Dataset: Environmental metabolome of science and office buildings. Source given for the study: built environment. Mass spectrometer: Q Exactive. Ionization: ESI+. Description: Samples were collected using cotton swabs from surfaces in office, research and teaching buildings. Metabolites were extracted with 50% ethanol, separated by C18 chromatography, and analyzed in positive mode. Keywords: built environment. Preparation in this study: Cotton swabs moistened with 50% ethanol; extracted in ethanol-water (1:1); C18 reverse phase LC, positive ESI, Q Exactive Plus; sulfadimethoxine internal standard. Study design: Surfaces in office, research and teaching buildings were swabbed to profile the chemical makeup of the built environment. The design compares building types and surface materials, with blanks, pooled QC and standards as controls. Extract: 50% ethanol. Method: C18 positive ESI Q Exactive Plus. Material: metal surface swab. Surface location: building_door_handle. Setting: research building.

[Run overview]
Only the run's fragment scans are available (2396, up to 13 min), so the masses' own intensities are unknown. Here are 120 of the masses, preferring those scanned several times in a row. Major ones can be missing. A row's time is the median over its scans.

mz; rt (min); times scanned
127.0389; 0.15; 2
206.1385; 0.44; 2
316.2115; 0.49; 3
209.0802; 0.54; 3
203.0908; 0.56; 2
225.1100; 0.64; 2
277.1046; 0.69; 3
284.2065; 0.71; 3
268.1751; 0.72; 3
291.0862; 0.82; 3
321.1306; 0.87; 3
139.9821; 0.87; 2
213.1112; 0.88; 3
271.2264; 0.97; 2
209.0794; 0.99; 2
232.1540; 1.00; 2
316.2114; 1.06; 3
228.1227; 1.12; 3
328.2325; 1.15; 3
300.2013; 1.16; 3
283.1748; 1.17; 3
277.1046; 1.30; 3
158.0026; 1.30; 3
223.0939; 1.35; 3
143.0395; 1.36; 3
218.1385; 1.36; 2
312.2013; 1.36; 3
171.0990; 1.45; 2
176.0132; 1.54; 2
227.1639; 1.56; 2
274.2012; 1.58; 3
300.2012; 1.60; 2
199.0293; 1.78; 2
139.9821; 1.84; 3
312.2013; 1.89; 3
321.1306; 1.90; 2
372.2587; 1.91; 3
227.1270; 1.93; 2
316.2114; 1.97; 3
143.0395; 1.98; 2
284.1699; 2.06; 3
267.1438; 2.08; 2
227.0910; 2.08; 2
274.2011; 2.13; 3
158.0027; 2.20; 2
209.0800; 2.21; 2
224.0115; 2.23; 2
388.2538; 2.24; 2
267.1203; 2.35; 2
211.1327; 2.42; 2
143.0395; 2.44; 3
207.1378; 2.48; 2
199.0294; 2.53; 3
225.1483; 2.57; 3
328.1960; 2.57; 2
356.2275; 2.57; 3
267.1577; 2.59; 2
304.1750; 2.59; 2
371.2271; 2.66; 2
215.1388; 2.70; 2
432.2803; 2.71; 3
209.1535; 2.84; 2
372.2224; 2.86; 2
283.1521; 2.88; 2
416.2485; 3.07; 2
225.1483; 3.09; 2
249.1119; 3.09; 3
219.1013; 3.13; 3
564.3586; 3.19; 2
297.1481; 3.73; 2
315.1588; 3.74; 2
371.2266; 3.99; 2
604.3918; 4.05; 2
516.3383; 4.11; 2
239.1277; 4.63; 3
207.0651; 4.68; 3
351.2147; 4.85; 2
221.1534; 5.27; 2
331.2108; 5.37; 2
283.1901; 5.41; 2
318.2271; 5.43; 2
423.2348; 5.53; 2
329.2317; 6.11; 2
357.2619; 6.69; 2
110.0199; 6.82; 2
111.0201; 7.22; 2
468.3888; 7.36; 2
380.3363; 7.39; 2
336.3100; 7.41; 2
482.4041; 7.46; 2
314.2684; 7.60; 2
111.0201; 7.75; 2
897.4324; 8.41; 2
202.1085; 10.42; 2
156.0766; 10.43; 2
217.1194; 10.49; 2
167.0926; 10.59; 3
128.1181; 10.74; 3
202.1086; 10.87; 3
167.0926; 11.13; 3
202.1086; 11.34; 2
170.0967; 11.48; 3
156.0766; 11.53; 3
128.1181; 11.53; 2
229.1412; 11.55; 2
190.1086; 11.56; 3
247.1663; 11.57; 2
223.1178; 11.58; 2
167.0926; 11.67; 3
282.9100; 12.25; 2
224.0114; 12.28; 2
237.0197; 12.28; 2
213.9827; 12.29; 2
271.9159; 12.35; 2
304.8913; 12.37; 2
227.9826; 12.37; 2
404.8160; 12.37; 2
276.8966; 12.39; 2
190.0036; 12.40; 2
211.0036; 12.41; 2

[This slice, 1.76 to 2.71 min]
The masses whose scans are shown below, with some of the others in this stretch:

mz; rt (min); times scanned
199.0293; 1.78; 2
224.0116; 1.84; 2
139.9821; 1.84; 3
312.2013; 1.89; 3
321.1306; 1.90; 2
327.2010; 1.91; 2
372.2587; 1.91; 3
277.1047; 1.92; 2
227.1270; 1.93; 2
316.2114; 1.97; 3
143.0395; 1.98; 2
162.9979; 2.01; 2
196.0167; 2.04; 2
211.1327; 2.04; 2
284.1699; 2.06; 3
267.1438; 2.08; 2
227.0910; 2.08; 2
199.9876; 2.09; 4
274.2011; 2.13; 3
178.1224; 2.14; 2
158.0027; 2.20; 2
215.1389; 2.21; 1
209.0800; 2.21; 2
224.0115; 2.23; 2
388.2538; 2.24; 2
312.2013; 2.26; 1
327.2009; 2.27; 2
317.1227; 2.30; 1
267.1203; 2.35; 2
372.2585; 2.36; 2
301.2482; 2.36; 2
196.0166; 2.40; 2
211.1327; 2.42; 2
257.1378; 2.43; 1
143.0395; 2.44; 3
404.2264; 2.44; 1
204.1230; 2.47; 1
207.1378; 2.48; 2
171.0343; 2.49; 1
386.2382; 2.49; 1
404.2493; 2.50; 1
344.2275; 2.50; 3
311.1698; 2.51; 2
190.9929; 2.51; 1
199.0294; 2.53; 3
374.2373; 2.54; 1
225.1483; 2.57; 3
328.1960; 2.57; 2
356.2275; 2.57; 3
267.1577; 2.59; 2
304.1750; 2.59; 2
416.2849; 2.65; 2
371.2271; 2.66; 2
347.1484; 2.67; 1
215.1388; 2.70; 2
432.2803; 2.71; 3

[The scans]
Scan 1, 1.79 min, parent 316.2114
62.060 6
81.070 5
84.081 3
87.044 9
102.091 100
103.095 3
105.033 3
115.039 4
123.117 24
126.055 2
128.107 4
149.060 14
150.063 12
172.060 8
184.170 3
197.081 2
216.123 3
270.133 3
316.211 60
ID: Ion C16H30NO5+, likely [M+H]+ of C16H29NO5; structure open.
Annotated peaks:
m/z 62.060 C2H8NO+
m/z 81.070 C6H9+
m/z 87.044 C4H7O2+
m/z 102.091 C5H12NO+
m/z 115.039 C5H7O3+
m/z 123.117 C9H15+
m/z 149.060 C9H9O2+
m/z 172.060 C7H10NO4+
m/z 316.211 precursor
Structure candidates for C16H29NO5 [M+H]+, most likely first:
COC(=O)CCC(=O)OCCN1C(C)(C)CC(O)CC1(C)C, p=11%
CC1(C)CC(OC(=O)CCCC(=O)O)CC(C)(C)N1CCO (in silico), p=3%
COC(=O)CCC(=O)OC1CC(C)(C)N(CCO)C(C)(C)C1 (in silico), p=3%
none of these, p=83%

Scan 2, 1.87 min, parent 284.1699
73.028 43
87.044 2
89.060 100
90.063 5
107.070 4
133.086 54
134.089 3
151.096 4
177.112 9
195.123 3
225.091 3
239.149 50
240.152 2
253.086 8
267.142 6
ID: Ion C11H26NO7+, likely [M+NH4]+ of C11H22O7; structure open.
Annotated peaks:
m/z 73.028 C3H5O2+
m/z 89.060 C4H9O2+
m/z 151.096 C6H15O4+
m/z 239.149 C10H23O6+ (CH3NO lost)
Structure candidates for C11H22O7 [M+NH4]+, most likely first:
O=COCCOCCOCCOCCOCCO (in silico), p=21%
none of these, p=79%

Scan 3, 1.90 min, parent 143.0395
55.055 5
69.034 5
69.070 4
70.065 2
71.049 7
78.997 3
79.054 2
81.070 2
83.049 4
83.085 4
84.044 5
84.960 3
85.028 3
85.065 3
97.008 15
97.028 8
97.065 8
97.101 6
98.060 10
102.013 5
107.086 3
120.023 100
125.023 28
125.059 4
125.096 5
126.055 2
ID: By mass alone: 98.060 C5H8NO+, 97.065 C6H9O+, 71.049 C4H7O+. Formula: undetermined. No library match.

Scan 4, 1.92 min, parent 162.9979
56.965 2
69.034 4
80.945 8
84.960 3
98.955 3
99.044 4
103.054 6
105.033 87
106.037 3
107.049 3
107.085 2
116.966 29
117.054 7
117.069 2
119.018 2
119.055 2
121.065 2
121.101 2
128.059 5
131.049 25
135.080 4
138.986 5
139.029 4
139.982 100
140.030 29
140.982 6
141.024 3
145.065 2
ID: Reads as inorganic or metal-containing ion. A better scan would help confirm this.

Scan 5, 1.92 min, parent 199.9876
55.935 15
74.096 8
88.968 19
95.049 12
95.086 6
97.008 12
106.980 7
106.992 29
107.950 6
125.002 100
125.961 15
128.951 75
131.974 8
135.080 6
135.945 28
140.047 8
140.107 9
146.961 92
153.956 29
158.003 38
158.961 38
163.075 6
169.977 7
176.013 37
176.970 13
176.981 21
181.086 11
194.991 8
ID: Probably not a sample metabolite as such: iron adduct ion, FeC5H8N2O3+.

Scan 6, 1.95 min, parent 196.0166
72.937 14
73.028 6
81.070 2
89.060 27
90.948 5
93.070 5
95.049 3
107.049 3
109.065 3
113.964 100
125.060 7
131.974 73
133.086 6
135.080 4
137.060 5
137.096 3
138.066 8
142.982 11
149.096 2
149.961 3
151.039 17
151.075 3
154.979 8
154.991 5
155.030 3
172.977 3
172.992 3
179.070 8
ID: Probably not a sample metabolite as such: iron adduct ion, FeC6H10N3O+.

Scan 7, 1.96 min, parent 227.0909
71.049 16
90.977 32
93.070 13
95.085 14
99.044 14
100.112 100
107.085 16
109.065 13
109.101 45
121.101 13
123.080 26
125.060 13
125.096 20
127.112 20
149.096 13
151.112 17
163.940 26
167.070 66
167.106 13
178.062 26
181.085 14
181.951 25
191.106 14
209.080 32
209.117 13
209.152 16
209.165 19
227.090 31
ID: Ion C11H15O5+, likely [M+H]+ of C11H14O5; structure open.
Annotated peaks:
m/z 71.049 C4H7O+
m/z 93.070 C7H9+
m/z 95.085 C7H11+
m/z 99.044 C5H7O2+
m/z 107.085 C8H11+
m/z 109.065 C7H9O+
m/z 109.101 C8H13+
m/z 121.101 C9H13+
m/z 123.080 C8H11O+
m/z 125.060 C7H9O2+
m/z 125.096 C8H13O+
m/z 127.112 C8H15O+ (C3O4 lost)
m/z 149.096 C10H13O+ (CH2O4 lost)
m/z 167.070 C9H11O3+ (C2H4O2 lost)
m/z 178.062 C10H10O3+•
m/z 181.085 C10H13O3+ (CH2O2 lost)
m/z 209.080 C11H13O4+ (H2O lost)
m/z 227.090 precursor

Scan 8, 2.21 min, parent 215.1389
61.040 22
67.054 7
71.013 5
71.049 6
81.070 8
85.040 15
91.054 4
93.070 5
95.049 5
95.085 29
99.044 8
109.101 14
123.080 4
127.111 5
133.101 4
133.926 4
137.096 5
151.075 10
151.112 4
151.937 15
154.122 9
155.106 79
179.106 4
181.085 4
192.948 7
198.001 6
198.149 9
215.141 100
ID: By mass alone: 155.106 C9H15O2+, 154.122 C9H16NO+, 151.112 C10H15O+, 137.096 C9H13O+, 127.111 C8H15O+, 123.080 C8H11O+, 109.101 C8H13+, 99.044 C5H7O2+, 95.085 C7H11+, 95.049 C6H7O+, 93.070 C7H9+, 91.054 C7H7+, 85.040 C3H5N2O+, 81.070 C6H9+, 71.049 C4H7O+, 71.013 C3H3O2+, 67.054 C5H7+. Candidate ion formulas, none certain: C10H19N2O3+ 0.40. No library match.

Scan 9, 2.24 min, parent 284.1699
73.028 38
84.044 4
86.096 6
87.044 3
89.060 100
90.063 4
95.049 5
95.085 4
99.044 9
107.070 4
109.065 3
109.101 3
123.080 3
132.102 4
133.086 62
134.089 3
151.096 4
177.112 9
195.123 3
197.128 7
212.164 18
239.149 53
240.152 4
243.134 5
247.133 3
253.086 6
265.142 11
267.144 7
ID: Ion C11H26NO7+, likely [M+NH4]+ of C11H22O7; structure open.
Annotated peaks:
m/z 73.028 C3H5O2+
m/z 89.060 C4H9O2+
m/z 95.049 C6H7O+
m/z 99.044 C5H7O2+
m/z 239.149 C10H23O6+ (CH3NO lost)
m/z 267.144 C11H23O7+ (NH3 lost)
Structure candidates for C11H22O7 [M+NH4]+, most likely first:
O=COCCOCCOCCOCCOCCO (in silico), p=21%
none of these, p=79%

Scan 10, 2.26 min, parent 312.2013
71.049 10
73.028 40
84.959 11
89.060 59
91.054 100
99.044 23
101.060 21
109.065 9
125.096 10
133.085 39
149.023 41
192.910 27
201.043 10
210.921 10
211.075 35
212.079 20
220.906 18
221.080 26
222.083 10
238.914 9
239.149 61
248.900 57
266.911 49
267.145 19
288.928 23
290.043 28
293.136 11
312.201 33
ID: Tentative composition C13H30NO7+. A better scan would help confirm this.
Annotated peaks:
m/z 71.049 C4H7O+
m/z 73.028 C3H5O2+
m/z 89.060 C4H9O2+
m/z 91.054 C7H7+
m/z 99.044 C5H7O2+
m/z 101.060 C5H9O2+
m/z 109.065 C7H9O+
m/z 125.096 C8H13O+
m/z 239.149 C10H23O6+ (C3H7NO lost)
m/z 267.145 C11H23O7+ (C2H7N lost)
m/z 312.201 precursor

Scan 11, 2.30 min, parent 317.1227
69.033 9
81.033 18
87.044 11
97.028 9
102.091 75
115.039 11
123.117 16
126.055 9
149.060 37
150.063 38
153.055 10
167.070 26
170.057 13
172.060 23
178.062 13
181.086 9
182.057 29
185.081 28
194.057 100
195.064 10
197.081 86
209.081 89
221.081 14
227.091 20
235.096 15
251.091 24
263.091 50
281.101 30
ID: Ion C14H21O8+, likely [M+H]+ of C14H20O8; structure open.
Annotated peaks:
m/z 69.033 C4H5O+
m/z 81.033 C5H5O+
m/z 87.044 C4H7O2+
m/z 97.028 C5H5O2+
m/z 115.039 C5H7O3+
m/z 123.117 C9H15+
m/z 149.060 C9H9O2+
m/z 153.055 C8H9O3+
m/z 167.070 C9H11O3+
m/z 170.057 C8H10O4+•
m/z 178.062 C10H10O3+•
m/z 181.086 C10H13O3+
m/z 182.057 C9H10O4+•
m/z 185.081 C9H13O4+
m/z 194.057 C10H10O4+•
m/z 195.064 C10H11O4+
m/z 197.081 C10H13O4+
m/z 209.081 C11H13O4+
m/z 221.081 C12H13O4+
m/z 227.091 C11H15O5+ (C3H6O3 lost)
m/z 235.096 C13H15O4+
m/z 251.091 C13H15O5+
m/z 263.091 C14H15O5+ (3 H2O lost)
m/z 281.101 C14H17O6+ (2 H2O lost)

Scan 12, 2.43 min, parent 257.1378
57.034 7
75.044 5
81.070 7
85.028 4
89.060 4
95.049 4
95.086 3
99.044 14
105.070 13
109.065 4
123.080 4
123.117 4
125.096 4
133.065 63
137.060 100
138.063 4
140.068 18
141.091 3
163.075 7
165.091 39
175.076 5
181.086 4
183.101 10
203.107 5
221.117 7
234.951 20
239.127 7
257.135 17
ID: Ion C13H21O5+, likely [M+H]+ of C13H20O5; structure open.
Annotated peaks:
m/z 57.034 C3H5O+
m/z 75.044 C3H7O2+
m/z 81.070 C6H9+
m/z 89.060 C4H9O2+
m/z 99.044 C5H7O2+
m/z 105.070 C8H9+
m/z 123.080 C8H11O+
m/z 125.096 C8H13O+
m/z 133.065 C9H9O+
m/z 137.060 C8H9O2+
m/z 163.075 C10H11O2+
m/z 165.091 C10H13O2+ (C3H8O3 lost)
m/z 175.076 C11H11O2+
m/z 183.101 C10H15O3+ (C3H6O2 lost)
m/z 203.107 C13H15O2+ (3 H2O lost)
m/z 221.117 C13H17O3+ (2 H2O lost)
m/z 239.127 C13H19O4+ (H2O lost)
Structure candidates for C13H20O5 [M+H]+, most likely first:
2-[4-(3-Hydroxypropyl)-2-methoxyphenoxy]-1,3-propanediol, COc1cc(CCCO)ccc1OC(CO)CO, p=17%
none of these, p=83%

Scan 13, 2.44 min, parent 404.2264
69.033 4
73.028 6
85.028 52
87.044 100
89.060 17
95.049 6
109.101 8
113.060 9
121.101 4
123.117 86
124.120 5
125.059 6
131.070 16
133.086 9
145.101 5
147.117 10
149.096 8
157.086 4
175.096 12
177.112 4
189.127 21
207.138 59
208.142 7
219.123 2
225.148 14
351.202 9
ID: Ion C19H34NO8+, likely [M+NH4]+ of C19H30O8; structure open.
Annotated peaks:
m/z 73.028 C3H5O2+
m/z 85.028 C4H5O2+
m/z 87.044 C4H7O2+
m/z 89.060 C4H9O2+
m/z 95.049 C6H7O+
m/z 109.101 C8H13+
m/z 113.060 C6H9O2+
m/z 123.117 C9H15+
m/z 125.059 C7H9O2+
m/z 131.070 C6H11O3+
m/z 145.101 C11H13+
m/z 147.117 C11H15+
m/z 149.096 C10H13O+
m/z 175.096 C8H15O4+
m/z 189.127 C13H17O+
m/z 207.138 C13H19O2+
m/z 225.148 C13H21O3+
m/z 351.202 C16H31O8+ (C3H3N lost)
Structure candidates for C19H30O8 [M+NH4]+, most likely first:
CC(=O)C=C(O)C1=C(C)CC(OC2OC(CO)C(O)C(O)C2O)CC1(C)C, p=23%
CC(=O)C=CC12OC1(C)CC(OC1OC(CO)C(O)C(O)C1O)CC2(C)C, p=8%
Sonchuionoside C, CC(=O)C=CC1=C(C)C(O)C(OC2OC(CO)C(O)C(O)C2O)CC1(C)C, p=6%
Citroside A, CC(=O)C=C=C1C(C)(C)CC(O)CC1(C)OC1OC(CO)C(O)C(O)C1O, p=4%
none of these, p=59%

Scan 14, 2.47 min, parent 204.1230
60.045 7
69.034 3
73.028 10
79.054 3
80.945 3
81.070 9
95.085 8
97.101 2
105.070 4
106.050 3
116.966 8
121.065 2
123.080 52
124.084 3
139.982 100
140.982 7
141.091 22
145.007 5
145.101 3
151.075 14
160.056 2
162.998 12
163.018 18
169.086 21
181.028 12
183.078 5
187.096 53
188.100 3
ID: Ion C9H18NO4+, likely [M+NH4]+ of C9H14O4; structure open.
Annotated peaks:
m/z 73.028 C3H5O2+
m/z 81.070 C6H9+
m/z 95.085 C7H11+
m/z 123.080 C8H11O+
m/z 141.091 C8H13O2+ (CH5NO2 lost)
m/z 151.075 C9H11O2+ (2 H2O + NH3 lost)
m/z 169.086 C9H13O3+ (H2O + NH3 lost)
m/z 187.096 C9H15O4+ (NH3 lost)

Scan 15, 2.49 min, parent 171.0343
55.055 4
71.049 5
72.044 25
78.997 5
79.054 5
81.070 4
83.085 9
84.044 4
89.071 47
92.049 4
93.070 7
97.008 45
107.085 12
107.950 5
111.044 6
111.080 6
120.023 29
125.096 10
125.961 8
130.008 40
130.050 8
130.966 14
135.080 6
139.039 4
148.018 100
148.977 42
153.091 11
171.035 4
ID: By mass alone: 111.044 C6H7O2+, 93.070 C7H9+. Formula: undetermined. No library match.

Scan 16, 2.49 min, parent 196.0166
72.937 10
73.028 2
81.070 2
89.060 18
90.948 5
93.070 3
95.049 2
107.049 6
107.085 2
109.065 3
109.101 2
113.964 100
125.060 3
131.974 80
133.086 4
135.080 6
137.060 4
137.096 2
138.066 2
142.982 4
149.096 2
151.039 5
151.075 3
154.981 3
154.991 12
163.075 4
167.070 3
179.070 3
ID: Probably not a sample metabolite as such: iron adduct ion, FeC6H10N3O+.

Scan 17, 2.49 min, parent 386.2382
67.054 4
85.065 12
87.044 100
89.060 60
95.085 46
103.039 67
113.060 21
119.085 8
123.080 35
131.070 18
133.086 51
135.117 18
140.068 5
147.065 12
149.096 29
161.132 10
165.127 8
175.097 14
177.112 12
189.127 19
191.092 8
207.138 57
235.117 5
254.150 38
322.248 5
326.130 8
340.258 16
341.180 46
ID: Ion C16H36NO9+, likely [M+NH4]+ of C16H32O9; structure open.
Annotated peaks:
m/z 67.054 C5H7+
m/z 85.065 C5H9O+
m/z 87.044 C4H7O2+
m/z 89.060 C4H9O2+
m/z 95.085 C7H11+
m/z 103.039 C4H7O3+
m/z 113.060 C6H9O2+
m/z 119.085 C9H11+
m/z 123.080 C8H11O+
m/z 131.070 C6H11O3+
m/z 135.117 C10H15+
m/z 147.065 C6H11O4+
m/z 149.096 C10H13O+
m/z 161.132 C12H17+
m/z 165.127 C11H17O+
m/z 175.097 C8H15O4+
m/z 189.127 C13H17O+
m/z 191.092 C8H15O5+
m/z 207.138 C13H19O2+
m/z 341.180 C14H29O9+ (C2H7N lost)
Structure candidates for C16H32O9 [M+NH4]+, most likely first:
CCOC(=O)COCCOCCOCCOCCOCCOCCO, p=11%
OCCOCCOCCOC=COCCOCCOCCOCCO (in silico), p=3%
none of these, p=86%

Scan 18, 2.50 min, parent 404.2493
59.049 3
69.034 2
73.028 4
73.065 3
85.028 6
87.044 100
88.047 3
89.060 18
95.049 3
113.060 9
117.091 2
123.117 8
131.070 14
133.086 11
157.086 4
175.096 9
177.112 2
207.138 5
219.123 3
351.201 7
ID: Tentative composition C16H38NO10+. Another ion of the same compound would help confirm this.
Annotated peaks:
m/z 73.028 C3H5O2+
m/z 85.028 C4H5O2+
m/z 87.044 C4H7O2+
m/z 89.060 C4H9O2+
m/z 113.060 C6H9O2+
m/z 123.117 C9H15+
m/z 131.070 C6H11O3+
m/z 175.096 C8H15O4+
m/z 207.138 C13H19O2+
m/z 351.201 C16H31O8+ (2 H2O + NH3 lost)

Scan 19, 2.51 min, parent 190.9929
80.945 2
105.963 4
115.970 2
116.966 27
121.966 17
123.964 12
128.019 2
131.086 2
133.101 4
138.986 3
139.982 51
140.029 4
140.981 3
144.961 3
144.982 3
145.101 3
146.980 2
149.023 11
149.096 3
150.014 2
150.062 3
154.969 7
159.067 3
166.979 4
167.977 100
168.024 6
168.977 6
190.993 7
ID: Reads as inorganic or metal-containing ion.

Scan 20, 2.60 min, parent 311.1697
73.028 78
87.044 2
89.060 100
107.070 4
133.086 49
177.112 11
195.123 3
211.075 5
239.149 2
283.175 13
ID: [M+H]+ of C13H26O8, probably O=COCCOCCOCCOCCOCCOCCO.
Annotated peaks:
m/z 73.028 C3H5O2+
m/z 89.060 C4H9O2+ (*CCOCCO)
m/z 283.175 C12H27O7+ (CO lost)
Structure candidates for C13H26O8 [M+H]+, most likely first:
O=COCCOCCOCCOCCOCCOCCO, p=71%
O=C(O)CCOCCOCCOCCOCCOCCO, p=3%
none of these, p=26%

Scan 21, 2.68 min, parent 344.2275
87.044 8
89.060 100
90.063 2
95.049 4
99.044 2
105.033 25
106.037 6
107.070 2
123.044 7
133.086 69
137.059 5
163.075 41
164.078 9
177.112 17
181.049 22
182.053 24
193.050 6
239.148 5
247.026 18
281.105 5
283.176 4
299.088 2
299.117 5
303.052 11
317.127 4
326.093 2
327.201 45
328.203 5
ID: [M+NH4]+ of C14H30O8, probably heptaethylene glycol, OCCOCCOCCOCCOCCOCCOCCO.
Annotated peaks:
m/z 87.044 C4H7O2+
m/z 89.060 C4H9O2+ (*CCOCCO)
m/z 105.033 C7H5O+
m/z 123.044 C7H7O2+
m/z 137.059 C8H9O2+
m/z 163.075 C10H11O2+
m/z 239.148 C10H23O6+ (*OCCOCCOCCOCCOCCO)
m/z 327.201 C14H31O8+ (NH3 lost)
Structure candidates for C14H30O8 [M+NH4]+, most likely first:
heptaethylene glycol, OCCOCCOCCOCCOCCOCCOCCO, p=84%
none of these, p=16%

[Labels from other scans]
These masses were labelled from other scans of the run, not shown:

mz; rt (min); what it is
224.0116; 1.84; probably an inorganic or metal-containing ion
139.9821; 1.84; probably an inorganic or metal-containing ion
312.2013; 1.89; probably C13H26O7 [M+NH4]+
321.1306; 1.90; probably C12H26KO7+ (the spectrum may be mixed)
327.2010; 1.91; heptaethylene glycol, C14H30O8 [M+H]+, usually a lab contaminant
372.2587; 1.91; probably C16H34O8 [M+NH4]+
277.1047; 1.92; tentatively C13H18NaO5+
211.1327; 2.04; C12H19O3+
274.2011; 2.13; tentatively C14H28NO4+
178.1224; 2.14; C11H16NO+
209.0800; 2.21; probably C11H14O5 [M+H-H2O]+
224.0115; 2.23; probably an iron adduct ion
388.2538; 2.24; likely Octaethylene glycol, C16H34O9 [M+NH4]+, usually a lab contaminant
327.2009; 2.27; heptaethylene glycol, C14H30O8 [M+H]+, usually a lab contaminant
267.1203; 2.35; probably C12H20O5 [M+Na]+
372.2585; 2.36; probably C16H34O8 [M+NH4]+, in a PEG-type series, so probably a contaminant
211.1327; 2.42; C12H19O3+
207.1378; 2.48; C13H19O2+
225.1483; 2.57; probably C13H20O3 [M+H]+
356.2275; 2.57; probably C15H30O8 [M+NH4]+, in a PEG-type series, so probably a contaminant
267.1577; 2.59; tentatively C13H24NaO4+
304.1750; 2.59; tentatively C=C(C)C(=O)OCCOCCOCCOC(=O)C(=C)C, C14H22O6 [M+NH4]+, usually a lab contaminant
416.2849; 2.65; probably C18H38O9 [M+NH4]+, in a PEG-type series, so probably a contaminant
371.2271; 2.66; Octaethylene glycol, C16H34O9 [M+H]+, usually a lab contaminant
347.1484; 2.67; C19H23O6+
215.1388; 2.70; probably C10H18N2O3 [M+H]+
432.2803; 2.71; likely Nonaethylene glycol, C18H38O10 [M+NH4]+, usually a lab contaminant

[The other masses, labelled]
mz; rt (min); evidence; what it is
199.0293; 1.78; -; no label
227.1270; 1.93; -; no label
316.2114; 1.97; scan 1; probably C16H29NO5 [M+H]+
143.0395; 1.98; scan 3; no label
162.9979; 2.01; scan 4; probably an inorganic or metal-containing ion
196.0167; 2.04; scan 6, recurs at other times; probably an iron adduct ion (perhaps background, or a peak's tail)
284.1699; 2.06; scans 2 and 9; probably C11H22O7 [M+NH4]+
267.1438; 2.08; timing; probably [M+H]+ of the molecule that gives 284.1699 (C11H22O7)
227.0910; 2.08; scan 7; probably C11H14O5 [M+H]+
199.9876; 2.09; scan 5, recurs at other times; probably an iron adduct ion (perhaps background, or a peak's tail)
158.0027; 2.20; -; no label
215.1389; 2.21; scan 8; no label
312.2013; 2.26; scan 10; tentatively C13H30NO7+, in a PEG-type series, so probably a contaminant
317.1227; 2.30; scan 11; probably C14H20O8 [M+H]+
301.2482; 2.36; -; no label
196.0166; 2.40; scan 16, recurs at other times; probably an iron adduct ion (perhaps background, or a peak's tail)
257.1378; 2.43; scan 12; probably C13H20O5 [M+H]+
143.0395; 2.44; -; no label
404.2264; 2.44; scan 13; probably C19H30O8 [M+NH4]+
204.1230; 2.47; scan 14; probably C9H14O4 [M+NH4]+
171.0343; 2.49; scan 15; no label
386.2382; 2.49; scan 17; probably C16H32O9 [M+NH4]+
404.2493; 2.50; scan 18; tentatively C16H38NO10+, in a PEG-type series, so probably a contaminant
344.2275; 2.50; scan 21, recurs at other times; likely heptaethylene glycol, C14H30O8 [M+NH4]+, usually a lab contaminant (perhaps background, or a peak's tail)
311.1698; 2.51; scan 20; likely O=COCCOCCOCCOCCOCCOCCO, C13H26O8 [M+H]+, usually a lab contaminant
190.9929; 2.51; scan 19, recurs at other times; probably an inorganic or metal-containing ion (perhaps background, or a peak's tail)
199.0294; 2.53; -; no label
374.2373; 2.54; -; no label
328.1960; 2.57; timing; probably [M+NH4]+ of the molecule that gives 311.1698 (likely O=COCCOCCOCCOCCOCCOCCO), usually a lab contaminant

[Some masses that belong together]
- At 2.06 min, 2 masses probably come from one molecule, C11H22O7: 284.1699 [M+NH4]+ and 267.1438 [M+H]+.
- At 2.51 min, 2 masses probably come from one molecule, likely O=COCCOCCOCCOCCOCCOCCO (C13H26O8), usually a lab contaminant: 311.1698 [M+H]+ and 328.1960 [M+NH4]+.